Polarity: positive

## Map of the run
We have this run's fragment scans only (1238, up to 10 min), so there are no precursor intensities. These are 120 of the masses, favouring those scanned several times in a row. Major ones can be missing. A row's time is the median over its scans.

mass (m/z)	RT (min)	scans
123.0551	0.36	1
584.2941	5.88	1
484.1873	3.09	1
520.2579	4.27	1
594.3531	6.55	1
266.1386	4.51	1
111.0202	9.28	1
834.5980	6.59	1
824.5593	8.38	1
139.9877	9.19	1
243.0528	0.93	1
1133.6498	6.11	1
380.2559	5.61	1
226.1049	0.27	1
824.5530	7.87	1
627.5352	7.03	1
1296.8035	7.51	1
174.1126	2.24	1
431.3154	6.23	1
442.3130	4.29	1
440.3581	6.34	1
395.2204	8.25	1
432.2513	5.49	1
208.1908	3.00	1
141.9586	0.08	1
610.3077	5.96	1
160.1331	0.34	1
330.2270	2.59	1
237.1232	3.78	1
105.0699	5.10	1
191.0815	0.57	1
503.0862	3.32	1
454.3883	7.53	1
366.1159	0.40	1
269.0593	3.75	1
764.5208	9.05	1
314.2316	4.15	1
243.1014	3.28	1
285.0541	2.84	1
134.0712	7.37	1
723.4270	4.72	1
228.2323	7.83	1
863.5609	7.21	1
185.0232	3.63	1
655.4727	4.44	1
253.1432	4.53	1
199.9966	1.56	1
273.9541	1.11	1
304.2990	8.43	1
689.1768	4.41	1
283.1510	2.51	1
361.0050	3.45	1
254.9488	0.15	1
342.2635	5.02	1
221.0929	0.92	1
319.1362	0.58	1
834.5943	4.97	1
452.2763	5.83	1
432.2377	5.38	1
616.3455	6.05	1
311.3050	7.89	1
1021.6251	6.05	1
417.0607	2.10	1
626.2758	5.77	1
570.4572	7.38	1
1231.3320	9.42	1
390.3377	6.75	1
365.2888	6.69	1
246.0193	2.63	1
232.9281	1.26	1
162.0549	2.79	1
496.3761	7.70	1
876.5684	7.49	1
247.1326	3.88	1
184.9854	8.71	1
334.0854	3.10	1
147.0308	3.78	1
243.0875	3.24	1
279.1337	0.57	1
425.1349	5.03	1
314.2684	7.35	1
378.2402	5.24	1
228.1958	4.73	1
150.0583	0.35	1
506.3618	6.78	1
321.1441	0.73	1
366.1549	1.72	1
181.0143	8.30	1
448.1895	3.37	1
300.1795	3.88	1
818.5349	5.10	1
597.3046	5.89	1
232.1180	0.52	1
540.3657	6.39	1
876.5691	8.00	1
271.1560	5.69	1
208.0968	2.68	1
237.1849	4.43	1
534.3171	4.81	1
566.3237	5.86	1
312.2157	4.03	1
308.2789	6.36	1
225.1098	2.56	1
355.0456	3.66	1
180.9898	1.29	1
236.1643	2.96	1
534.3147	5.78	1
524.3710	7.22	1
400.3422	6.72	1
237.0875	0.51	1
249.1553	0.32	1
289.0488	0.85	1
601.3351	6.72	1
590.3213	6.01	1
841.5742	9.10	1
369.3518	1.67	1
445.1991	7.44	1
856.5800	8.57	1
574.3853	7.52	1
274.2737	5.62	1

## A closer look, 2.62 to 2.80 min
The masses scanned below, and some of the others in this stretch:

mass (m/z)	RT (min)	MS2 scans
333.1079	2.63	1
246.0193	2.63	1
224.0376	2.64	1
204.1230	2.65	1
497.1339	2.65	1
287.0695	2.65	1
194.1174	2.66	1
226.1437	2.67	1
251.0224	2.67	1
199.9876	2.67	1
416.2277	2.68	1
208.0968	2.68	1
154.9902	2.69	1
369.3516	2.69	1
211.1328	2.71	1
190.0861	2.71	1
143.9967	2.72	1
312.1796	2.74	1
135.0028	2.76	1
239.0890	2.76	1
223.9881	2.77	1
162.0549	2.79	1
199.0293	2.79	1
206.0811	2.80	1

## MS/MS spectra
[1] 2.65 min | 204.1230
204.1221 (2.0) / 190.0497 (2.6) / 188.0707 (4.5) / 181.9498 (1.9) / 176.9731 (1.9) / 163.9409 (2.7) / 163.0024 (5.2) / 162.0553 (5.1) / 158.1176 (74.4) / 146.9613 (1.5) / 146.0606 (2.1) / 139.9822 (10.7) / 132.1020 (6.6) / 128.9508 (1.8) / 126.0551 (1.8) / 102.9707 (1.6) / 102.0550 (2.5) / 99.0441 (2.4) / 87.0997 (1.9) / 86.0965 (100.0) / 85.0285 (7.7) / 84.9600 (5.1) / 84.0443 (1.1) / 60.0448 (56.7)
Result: The ion is C9H18NO4+. Estimated probability 1.00. Class: Carboxylic acids and derivatives.
Peak formulas, by exact mass:
- 204.1221 = C9H18NO4+ (precursor)
- 158.1176 = C8H16NO2+ (loss of CH2O2)
- 132.1020 = C6H14NO2+ (loss of C3H4O2)
- 86.0965 = C5H12N+
- 85.0285 = C4H5O2+
- 60.0448 = C2H6NO+

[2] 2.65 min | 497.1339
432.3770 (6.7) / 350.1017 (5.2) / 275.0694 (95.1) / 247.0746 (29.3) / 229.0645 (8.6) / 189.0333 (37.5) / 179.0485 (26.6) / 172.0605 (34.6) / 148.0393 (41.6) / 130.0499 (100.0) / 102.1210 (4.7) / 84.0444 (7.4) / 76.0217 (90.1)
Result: Likely formula C20H24N4O9S ([M+H]+, ion C20H25N4O9S+). Estimated probability 0.79. Class: Carboxylic acids and derivatives.
Peak formulas, by exact mass:
- 350.1017 = C12H20N3O7S+
- 172.0605 = C7H10NO4+
- 148.0393 = C8H6NO2+
- 130.0499 = C5H8NO3+
- 84.0444 = C4H6NO+
- 76.0217 = C2H6NS+

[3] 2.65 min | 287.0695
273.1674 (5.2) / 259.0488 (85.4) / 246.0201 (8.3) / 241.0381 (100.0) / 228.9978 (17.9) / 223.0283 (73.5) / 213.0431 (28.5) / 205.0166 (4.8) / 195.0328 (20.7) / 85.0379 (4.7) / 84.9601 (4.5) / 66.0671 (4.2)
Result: Likely metal adduct ion. Estimated probability 0.57.

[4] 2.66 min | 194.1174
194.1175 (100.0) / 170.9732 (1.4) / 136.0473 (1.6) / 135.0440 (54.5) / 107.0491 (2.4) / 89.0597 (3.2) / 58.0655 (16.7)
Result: [M]+ of C11H16NO2; best candidate, uncertain: (4-carboxyphenyl)methyl-trimethylazanium, C[N+](C)(C)Cc1ccc(C(=O)O)cc1. Estimated probability 0.58.
Chance of each structure for C11H16NO2 [M]+:
- (4-carboxyphenyl)methyl-trimethylazanium, C[N+](C)(C)Cc1ccc(C(=O)O)cc1 (58%)
- (3-carboxyphenyl)methyl-trimethylazanium, C[N+](C)(C)Cc1cccc(C(=O)O)c1 (6%)
- other (36%)
Peak formulas, by exact mass:
- 194.1175 = C11H16NO2+ (precursor)
- 135.0440 = C8H7O2+ (loss of C3H9N)
- 107.0491 = C7H7O+ (loss of C4H9NO)
- 58.0655 = C3H8N+

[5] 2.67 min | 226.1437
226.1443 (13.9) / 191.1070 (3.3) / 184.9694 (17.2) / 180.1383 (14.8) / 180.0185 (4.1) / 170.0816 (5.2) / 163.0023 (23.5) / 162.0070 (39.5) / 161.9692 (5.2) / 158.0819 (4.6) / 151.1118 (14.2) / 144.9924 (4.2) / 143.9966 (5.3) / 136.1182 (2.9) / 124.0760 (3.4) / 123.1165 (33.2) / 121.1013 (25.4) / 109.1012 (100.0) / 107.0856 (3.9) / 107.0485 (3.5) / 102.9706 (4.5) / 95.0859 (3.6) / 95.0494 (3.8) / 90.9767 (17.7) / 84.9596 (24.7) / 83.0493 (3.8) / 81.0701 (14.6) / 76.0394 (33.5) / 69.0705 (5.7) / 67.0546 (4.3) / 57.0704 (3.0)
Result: Likely formula C12H19NO3 ([M+H]+, ion C12H20NO3+). Estimated probability 0.72. Class: Carboxylic acids and derivatives.
Peak formulas, by exact mass:
- 226.1443 = C12H20NO3+ (precursor)
- 180.1383 = C11H18NO+ (loss of CH2O2)
- 170.0816 = C8H12NO3+ (loss of C4H8)
- 158.0819 = C7H12NO3+ (loss of C5H8)
- 151.1118 = C10H15O+ (loss of C2H5NO2)
- 123.1165 = C9H15+
- 121.1013 = C9H13+
- 109.1012 = C8H13+
- 81.0701 = C6H9+
- 76.0394 = C2H6NO2+
- 69.0705 = C5H9+
- 67.0546 = C5H7+

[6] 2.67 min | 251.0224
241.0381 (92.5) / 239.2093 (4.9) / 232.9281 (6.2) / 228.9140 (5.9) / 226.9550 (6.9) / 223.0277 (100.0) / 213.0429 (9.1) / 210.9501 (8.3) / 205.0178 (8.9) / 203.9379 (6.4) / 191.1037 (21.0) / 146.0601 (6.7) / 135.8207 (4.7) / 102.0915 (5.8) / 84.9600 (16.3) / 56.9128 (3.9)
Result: Likely calcium adduct ion: CaC10H11O5+. Estimated probability 0.56.

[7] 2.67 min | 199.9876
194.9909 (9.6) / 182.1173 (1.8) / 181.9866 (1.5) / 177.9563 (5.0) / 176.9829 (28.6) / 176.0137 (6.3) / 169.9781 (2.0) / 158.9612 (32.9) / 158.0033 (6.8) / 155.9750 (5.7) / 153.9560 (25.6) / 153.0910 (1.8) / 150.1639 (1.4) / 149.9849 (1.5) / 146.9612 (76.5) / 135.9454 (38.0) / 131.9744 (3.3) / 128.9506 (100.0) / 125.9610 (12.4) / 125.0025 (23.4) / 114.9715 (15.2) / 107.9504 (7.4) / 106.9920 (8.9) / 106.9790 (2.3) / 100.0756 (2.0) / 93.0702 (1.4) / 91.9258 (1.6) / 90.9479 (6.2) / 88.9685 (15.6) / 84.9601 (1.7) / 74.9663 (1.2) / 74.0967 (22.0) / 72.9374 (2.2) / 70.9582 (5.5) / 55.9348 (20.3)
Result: Likely inorganic or metal-containing ion. Estimated probability 0.80.

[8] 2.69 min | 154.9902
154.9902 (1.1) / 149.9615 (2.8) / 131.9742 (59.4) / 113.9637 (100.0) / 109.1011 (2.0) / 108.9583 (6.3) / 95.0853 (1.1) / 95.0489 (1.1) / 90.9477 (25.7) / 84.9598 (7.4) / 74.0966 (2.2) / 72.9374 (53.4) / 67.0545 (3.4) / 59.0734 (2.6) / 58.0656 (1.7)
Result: Likely inorganic or metal-containing ion. Estimated probability 0.80.

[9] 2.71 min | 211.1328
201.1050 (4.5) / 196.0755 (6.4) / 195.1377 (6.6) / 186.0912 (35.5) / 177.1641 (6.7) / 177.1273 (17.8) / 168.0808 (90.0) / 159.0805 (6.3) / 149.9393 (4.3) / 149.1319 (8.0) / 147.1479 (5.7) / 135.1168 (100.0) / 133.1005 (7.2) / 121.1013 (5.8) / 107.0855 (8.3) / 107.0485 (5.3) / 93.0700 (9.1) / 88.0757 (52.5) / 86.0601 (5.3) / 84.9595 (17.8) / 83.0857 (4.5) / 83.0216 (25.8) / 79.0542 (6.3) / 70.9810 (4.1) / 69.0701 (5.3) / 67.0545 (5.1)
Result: The ion is C12H19O3+. Some main peaks are unassigned, so the spectrum may be mixed.

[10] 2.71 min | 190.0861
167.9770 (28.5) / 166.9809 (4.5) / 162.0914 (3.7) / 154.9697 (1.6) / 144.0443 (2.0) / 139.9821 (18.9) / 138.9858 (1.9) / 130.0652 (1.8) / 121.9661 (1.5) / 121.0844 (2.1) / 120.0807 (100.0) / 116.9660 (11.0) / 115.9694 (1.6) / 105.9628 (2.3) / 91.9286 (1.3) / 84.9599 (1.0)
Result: [M+H-H2O]+ of C11H13NO3; best candidate, uncertain: N-acetylphenylalanine, CC(=O)NC(Cc1ccccc1)C(=O)O. Estimated probability 0.60. Class: Carboxylic acids and derivatives.
Chance of each structure:
- N-acetylphenylalanine, CC(=O)NC(Cc1ccccc1)C(=O)O as [M+H-H2O]+ (60%)
- 4-benzyl-2-methyl-4H-1,3-oxazol-5-one, CC1=NC(Cc2ccccc2)C(=O)O1 as [M+H]+ (7%)
- other (33%)
Peak formulas, by exact mass:
- 120.0807 = C8H10N+ (loss of C3H2O2)

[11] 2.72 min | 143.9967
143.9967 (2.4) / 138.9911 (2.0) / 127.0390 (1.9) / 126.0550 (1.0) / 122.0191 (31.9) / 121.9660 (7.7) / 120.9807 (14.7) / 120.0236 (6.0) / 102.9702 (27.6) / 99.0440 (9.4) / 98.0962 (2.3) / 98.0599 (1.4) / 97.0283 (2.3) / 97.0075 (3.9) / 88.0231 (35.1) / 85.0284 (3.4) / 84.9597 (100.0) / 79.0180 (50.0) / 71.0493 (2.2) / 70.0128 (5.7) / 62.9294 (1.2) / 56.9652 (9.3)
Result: Likely inorganic or metal-containing ion. This scan alone may not settle the call. Estimated probability 0.78.

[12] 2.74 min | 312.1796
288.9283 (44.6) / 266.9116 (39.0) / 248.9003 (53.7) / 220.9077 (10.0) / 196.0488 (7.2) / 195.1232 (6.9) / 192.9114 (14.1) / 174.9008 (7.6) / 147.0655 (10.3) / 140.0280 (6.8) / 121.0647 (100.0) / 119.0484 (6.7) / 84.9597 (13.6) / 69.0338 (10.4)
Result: Small ions: 147.0655 C6H11O4+, 121.0647 C8H9O+, 69.0338 C4H5O+.

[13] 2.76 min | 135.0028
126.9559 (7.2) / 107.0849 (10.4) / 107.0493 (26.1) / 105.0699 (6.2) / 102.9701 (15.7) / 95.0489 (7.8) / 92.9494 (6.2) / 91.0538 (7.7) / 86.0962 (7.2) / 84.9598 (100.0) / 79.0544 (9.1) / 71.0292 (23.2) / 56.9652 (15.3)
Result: Not annotated.

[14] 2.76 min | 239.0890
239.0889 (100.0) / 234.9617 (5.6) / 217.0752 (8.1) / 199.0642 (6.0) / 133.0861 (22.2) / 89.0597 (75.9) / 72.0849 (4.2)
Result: Likely formula C10H16O5 ([M+Na]+, ion C10H16NaO5+). This scan alone may not settle the call. Estimated probability 0.70.
Peak formulas, by exact mass:
- 239.0889 = C10H16NaO5+ (precursor)
- 133.0861 = C6H13O3+
- 89.0597 = C4H9O2+

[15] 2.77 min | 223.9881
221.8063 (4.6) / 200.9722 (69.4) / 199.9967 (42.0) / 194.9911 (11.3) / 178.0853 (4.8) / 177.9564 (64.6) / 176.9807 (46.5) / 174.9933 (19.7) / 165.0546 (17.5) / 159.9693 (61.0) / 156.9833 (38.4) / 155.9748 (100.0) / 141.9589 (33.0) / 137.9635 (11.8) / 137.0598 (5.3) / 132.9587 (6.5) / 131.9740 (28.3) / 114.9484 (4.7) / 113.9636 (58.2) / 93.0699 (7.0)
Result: Likely inorganic or metal-containing ion. Estimated probability 0.80.

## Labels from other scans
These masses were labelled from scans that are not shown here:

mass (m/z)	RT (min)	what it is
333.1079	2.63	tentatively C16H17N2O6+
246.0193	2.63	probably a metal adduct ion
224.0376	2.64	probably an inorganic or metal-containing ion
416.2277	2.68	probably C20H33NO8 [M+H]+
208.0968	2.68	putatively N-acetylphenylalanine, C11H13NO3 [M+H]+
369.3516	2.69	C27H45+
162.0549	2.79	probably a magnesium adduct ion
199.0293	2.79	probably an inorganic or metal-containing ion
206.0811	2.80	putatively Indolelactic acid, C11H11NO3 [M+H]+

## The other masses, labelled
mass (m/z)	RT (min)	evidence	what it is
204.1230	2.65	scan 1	C9H18NO4+
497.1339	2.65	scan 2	probably C20H24N4O9S [M+H]+
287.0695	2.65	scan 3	probably a metal adduct ion
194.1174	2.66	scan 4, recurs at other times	tentatively (4-carboxyphenyl)methyl-trimethylazanium, C11H16NO2 [M]+, usually a lab contaminant (perhaps background, or a peak's tail)
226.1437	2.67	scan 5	probably C12H19NO3 [M+H]+
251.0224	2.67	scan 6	probably a calcium adduct ion
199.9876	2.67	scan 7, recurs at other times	probably an inorganic or metal-containing ion (perhaps background, or a peak's tail)
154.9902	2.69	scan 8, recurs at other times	probably an inorganic or metal-containing ion (perhaps background, or a peak's tail)
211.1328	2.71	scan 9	probably C12H19O3+ (the spectrum may be mixed)
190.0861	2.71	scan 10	tentatively N-acetylphenylalanine, C11H13NO3 [M+H-H2O]+
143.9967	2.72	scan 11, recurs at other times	probably an inorganic or metal-containing ion (perhaps background, or a peak's tail)
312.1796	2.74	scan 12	no label
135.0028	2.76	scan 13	no label
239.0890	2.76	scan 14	probably C10H16O5 [M+Na]+
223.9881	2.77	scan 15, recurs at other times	probably an inorganic or metal-containing ion (perhaps background, or a peak's tail)